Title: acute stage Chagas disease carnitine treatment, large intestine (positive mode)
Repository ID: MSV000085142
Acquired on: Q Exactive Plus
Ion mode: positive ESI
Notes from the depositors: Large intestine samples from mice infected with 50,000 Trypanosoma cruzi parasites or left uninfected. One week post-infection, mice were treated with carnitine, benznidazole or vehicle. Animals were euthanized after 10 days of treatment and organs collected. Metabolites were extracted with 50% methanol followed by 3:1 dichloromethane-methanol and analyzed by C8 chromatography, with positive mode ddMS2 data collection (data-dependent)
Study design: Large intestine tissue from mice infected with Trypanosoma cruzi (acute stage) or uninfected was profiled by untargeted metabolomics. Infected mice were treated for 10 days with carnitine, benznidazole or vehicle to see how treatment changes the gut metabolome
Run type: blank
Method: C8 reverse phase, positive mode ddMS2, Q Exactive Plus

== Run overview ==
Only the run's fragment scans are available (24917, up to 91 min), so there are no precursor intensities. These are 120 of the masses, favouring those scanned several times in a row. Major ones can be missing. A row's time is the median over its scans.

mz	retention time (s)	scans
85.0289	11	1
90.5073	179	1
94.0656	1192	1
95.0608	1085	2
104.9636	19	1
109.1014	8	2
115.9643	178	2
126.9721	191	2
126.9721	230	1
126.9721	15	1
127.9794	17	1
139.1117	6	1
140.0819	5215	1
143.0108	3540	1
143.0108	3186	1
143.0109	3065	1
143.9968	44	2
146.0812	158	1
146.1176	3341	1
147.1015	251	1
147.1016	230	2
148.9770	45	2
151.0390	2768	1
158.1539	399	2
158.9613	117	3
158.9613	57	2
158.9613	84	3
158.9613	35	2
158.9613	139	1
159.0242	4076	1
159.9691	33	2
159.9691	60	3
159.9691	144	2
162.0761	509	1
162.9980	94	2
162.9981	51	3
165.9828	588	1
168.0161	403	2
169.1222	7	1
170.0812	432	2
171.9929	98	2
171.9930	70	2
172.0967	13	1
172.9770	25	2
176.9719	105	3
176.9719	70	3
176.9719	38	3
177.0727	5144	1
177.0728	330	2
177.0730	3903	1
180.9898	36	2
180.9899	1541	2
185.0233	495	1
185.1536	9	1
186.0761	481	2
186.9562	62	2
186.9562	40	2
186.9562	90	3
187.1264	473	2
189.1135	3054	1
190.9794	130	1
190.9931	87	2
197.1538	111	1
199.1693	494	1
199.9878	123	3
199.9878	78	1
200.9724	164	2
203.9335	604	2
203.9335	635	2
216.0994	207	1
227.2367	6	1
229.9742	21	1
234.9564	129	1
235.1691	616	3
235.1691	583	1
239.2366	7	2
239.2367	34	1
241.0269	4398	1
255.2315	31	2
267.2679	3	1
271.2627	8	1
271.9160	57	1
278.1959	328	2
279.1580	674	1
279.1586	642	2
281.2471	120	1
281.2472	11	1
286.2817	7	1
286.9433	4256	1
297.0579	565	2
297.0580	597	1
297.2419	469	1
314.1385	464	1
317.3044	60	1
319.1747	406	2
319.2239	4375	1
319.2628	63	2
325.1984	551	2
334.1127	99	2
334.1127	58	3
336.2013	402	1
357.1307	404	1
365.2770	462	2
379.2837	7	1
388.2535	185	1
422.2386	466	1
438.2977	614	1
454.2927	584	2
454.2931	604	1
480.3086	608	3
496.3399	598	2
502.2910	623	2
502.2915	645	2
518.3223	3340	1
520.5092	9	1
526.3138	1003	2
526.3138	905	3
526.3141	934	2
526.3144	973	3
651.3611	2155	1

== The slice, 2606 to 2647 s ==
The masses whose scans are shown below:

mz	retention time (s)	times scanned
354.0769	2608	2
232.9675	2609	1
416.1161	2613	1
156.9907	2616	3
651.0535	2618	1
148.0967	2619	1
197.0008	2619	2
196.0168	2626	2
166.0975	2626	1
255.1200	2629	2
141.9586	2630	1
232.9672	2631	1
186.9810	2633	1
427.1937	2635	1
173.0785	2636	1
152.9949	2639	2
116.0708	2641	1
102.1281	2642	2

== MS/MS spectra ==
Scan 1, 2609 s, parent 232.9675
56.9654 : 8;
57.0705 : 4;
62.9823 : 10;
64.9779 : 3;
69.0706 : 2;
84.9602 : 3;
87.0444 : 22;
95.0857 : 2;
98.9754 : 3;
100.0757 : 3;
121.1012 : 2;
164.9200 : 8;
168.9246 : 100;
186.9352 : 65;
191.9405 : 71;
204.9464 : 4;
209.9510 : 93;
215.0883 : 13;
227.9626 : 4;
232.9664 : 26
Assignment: Likely inorganic or metal-containing ion. (p = 0.80)

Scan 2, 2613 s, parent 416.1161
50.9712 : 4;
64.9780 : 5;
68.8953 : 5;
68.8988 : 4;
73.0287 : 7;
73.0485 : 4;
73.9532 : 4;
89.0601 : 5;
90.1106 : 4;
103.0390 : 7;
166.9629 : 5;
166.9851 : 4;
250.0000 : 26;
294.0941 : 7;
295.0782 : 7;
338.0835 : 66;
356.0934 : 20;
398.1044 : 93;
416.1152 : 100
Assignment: Ion C15H23NNaO11+, likely [M+Na]+ of C15H23NO11; structure open.

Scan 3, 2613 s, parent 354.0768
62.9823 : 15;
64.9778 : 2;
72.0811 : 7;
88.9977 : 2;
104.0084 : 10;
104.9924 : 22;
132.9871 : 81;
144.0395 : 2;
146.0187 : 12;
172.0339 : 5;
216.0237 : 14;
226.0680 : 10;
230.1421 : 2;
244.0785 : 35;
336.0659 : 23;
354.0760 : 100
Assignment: Losses from the precursor: H2O to 336.0659. By mass alone: 72.0811 C4H10N+. No formula scored well. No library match.

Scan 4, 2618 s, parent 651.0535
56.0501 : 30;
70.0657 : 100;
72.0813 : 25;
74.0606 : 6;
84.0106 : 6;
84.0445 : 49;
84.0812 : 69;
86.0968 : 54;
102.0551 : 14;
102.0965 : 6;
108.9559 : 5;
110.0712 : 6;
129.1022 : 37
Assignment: By mass alone: 129.1022 C6H13N2O+, 110.0712 C5H8N3+, 102.0551 C4H8NO2+, 86.0968 C5H12N+, 84.0812 C5H10N+, 84.0445 C4H6NO+, 72.0813 C4H10N+, 70.0657 C4H8N+. Possible markers: 86.0968 (leucine or isoleucine immonium), 84.0812 (lysine or pipecolate immonium), 84.0445 (glutamate or glutamine fragment). No formula scored well. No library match.

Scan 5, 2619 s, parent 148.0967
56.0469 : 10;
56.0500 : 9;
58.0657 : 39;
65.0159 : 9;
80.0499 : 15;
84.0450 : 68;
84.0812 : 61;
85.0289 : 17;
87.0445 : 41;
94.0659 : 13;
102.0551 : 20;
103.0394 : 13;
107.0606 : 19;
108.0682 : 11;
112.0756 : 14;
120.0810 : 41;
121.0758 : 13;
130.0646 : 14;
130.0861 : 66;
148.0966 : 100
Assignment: Losses from the precursor: H2O to 130.0861, 2 H2O to 112.0756, C2H6O to 102.0551, CH2O2 + H2O to 84.0812. By mass alone: 130.0861 C6H12NO2+, 103.0394 C4H7O3+, 102.0551 C4H8NO2+, 87.0445 C4H7O2+, 84.0812 C5H10N+, 56.0500 C3H6N+. Possible markers: 84.0812 (lysine or pipecolate immonium). No formula scored well. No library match.

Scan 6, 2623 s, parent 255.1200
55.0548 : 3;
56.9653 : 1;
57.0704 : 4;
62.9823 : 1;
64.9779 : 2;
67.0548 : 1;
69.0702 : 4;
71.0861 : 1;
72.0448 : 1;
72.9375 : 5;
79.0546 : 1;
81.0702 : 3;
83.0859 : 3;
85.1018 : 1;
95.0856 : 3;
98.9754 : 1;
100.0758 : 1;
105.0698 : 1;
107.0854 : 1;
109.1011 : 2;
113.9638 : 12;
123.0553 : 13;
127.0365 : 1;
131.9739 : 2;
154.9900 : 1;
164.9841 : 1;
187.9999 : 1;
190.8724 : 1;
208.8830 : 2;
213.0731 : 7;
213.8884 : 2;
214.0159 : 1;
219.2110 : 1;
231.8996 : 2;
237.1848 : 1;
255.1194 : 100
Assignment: Losses from the precursor: C3H6 to 213.0731. By mass alone: 123.0553 C6H7N2O+, 109.1011 C8H13+, 105.0698 C8H9+, 100.0758 C5H10NO+, 95.0856 C7H11+, 83.0859 C6H11+, 81.0702 C6H9+, 79.0546 C6H7+, 72.0448 C3H6NO+, 69.0702 C5H9+, 57.0704 C4H9+. No formula scored well. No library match.

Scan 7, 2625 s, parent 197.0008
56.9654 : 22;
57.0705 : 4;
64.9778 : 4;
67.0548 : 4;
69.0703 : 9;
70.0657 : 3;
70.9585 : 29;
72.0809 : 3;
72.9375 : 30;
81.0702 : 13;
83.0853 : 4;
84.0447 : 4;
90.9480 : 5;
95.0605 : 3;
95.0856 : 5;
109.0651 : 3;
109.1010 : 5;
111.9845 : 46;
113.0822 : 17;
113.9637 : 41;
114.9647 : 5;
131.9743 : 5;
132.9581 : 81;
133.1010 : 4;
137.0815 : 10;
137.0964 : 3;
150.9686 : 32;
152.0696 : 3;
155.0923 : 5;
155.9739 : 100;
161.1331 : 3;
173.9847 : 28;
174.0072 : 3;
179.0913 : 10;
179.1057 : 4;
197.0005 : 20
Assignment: Likely inorganic or metal-containing ion. (p = 0.80)

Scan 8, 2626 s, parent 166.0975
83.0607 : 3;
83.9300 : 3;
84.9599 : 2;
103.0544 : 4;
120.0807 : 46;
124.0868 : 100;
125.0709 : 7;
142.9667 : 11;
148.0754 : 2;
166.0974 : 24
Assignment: Ion C8H12N3O+, likely [M+H]+ of C8H11N3O; structure open. (p = 0.87).
Assigned peaks: 166.0974: C8H12N3O+ (precursor); 125.0709: C6H9N2O+ loss of C2H3N; 124.0868: C6H10N3+ loss of C2H2O

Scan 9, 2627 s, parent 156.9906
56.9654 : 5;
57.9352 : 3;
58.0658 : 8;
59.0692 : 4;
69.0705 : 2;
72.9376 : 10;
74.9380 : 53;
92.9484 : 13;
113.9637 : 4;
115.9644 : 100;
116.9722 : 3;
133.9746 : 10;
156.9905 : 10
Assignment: Likely inorganic or metal-containing ion. (p = 0.80)

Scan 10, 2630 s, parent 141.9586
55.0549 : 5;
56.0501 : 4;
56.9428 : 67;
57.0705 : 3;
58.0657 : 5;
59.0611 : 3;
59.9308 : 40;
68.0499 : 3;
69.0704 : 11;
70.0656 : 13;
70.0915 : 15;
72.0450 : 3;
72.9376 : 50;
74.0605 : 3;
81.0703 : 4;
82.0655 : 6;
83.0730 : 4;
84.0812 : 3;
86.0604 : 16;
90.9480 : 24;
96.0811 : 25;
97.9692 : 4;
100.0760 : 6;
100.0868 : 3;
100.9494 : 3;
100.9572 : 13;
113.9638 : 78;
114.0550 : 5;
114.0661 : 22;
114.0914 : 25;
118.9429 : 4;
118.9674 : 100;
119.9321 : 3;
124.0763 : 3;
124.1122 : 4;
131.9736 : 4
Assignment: Likely inorganic or metal-containing ion. (p = 0.80)

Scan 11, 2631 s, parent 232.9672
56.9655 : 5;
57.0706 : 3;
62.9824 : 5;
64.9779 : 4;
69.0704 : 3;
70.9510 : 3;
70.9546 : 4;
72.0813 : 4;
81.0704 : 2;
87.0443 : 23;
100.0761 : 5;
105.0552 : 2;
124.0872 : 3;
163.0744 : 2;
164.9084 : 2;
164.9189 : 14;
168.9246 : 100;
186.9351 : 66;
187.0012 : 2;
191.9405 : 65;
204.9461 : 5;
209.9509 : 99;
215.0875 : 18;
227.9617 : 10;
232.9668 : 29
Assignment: Likely inorganic or metal-containing ion. (p = 0.80)

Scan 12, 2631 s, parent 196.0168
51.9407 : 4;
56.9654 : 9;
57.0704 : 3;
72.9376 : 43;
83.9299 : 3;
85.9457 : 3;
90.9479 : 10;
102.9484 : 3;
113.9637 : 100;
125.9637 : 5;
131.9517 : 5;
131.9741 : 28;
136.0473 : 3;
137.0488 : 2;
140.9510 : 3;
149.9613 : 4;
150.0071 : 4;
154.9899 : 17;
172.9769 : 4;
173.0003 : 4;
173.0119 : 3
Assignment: Likely inorganic or metal-containing ion. (p = 0.80)

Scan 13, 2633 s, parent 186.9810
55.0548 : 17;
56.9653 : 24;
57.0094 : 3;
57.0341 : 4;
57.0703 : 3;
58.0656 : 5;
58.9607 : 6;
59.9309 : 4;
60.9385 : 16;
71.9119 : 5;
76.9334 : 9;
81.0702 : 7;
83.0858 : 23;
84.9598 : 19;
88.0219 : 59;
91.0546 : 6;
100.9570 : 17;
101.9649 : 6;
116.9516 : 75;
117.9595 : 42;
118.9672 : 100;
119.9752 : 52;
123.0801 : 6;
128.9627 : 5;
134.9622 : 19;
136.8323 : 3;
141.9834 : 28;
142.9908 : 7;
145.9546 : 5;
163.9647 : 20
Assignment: Likely inorganic or metal-containing ion. (p = 0.80)

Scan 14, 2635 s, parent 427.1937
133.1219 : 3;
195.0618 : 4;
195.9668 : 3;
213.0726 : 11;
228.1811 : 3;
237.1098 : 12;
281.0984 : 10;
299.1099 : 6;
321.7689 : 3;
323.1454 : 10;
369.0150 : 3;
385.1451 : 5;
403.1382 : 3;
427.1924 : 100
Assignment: Best ion formula, uncertain: C19H32NaO9+.

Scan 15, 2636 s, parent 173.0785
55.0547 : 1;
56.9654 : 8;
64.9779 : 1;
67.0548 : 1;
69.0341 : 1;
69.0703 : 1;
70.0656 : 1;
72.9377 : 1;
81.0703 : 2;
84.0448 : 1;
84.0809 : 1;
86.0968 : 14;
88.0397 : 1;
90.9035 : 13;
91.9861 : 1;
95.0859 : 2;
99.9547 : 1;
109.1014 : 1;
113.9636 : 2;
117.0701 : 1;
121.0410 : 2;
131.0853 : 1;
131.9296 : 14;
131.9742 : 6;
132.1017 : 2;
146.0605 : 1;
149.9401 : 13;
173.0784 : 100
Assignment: By mass alone: 70.0656 C4H8N+. No formula scored well. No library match.

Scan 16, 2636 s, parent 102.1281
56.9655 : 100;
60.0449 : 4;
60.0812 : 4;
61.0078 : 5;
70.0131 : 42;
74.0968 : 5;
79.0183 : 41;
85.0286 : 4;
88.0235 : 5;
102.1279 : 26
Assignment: Best ion formula, uncertain: C6H16N+. This spectrum alone may not be enough to confirm it. Some main peaks are unassigned, so the spectrum may be mixed.

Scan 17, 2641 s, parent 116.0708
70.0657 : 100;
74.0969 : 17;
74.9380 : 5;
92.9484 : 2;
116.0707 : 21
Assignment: [M+H]+ of C5H9NO2; probably Proline, O=C(O)C1CCCN1 or a near isomer. (p = 0.81). Class: Carboxylic acids and derivatives.
Candidates for C5H9NO2 [M+H]+, with the chance of each: Proline, O=C(O)C1CCCN1 50%; 2-(prop-1-enylamino)acetic acid, CC=CNCC(=O)O 3%; other 47%
Assigned peaks: 116.0707: C5H10NO2+ (precursor); 70.0657: C4H8N+ loss of CH2O2

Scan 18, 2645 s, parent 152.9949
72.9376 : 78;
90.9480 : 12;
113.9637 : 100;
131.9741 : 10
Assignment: Likely inorganic or metal-containing ion. (p = 0.80)

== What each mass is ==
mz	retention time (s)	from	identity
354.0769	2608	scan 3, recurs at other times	not assigned (perhaps background, or a peak's tail)
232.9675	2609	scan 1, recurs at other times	probably an inorganic or metal-containing ion (perhaps background, or a peak's tail)
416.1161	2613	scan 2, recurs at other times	probably C15H23NO11 [M+Na]+ (perhaps background, or a peak's tail)
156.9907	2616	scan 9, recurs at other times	probably an inorganic or metal-containing ion (perhaps background, or a peak's tail)
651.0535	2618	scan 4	not assigned
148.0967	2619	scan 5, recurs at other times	not assigned (perhaps background, or a peak's tail)
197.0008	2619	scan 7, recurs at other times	probably an inorganic or metal-containing ion (perhaps background, or a peak's tail)
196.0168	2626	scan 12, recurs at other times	probably an inorganic or metal-containing ion (perhaps background, or a peak's tail)
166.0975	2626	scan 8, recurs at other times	probably C8H11N3O [M+H]+ (perhaps background, or a peak's tail)
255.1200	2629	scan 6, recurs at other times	not assigned (perhaps background, or a peak's tail)
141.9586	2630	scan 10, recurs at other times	probably an inorganic or metal-containing ion (perhaps background, or a peak's tail)
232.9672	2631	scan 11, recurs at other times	probably an inorganic or metal-containing ion (perhaps background, or a peak's tail)
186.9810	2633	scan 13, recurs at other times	probably an inorganic or metal-containing ion (perhaps background, or a peak's tail)
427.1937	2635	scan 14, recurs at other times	tentatively C19H32NaO9+ (perhaps background, or a peak's tail)
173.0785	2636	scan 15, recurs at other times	not assigned (perhaps background, or a peak's tail)
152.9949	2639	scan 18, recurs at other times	probably an inorganic or metal-containing ion (perhaps background, or a peak's tail)
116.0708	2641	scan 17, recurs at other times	likely Proline or an isomer, C5H9NO2 [M+H]+ (perhaps background, or a peak's tail)
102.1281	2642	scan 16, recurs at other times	tentatively C6H16N+ (the spectrum may be mixed) (perhaps background, or a peak's tail)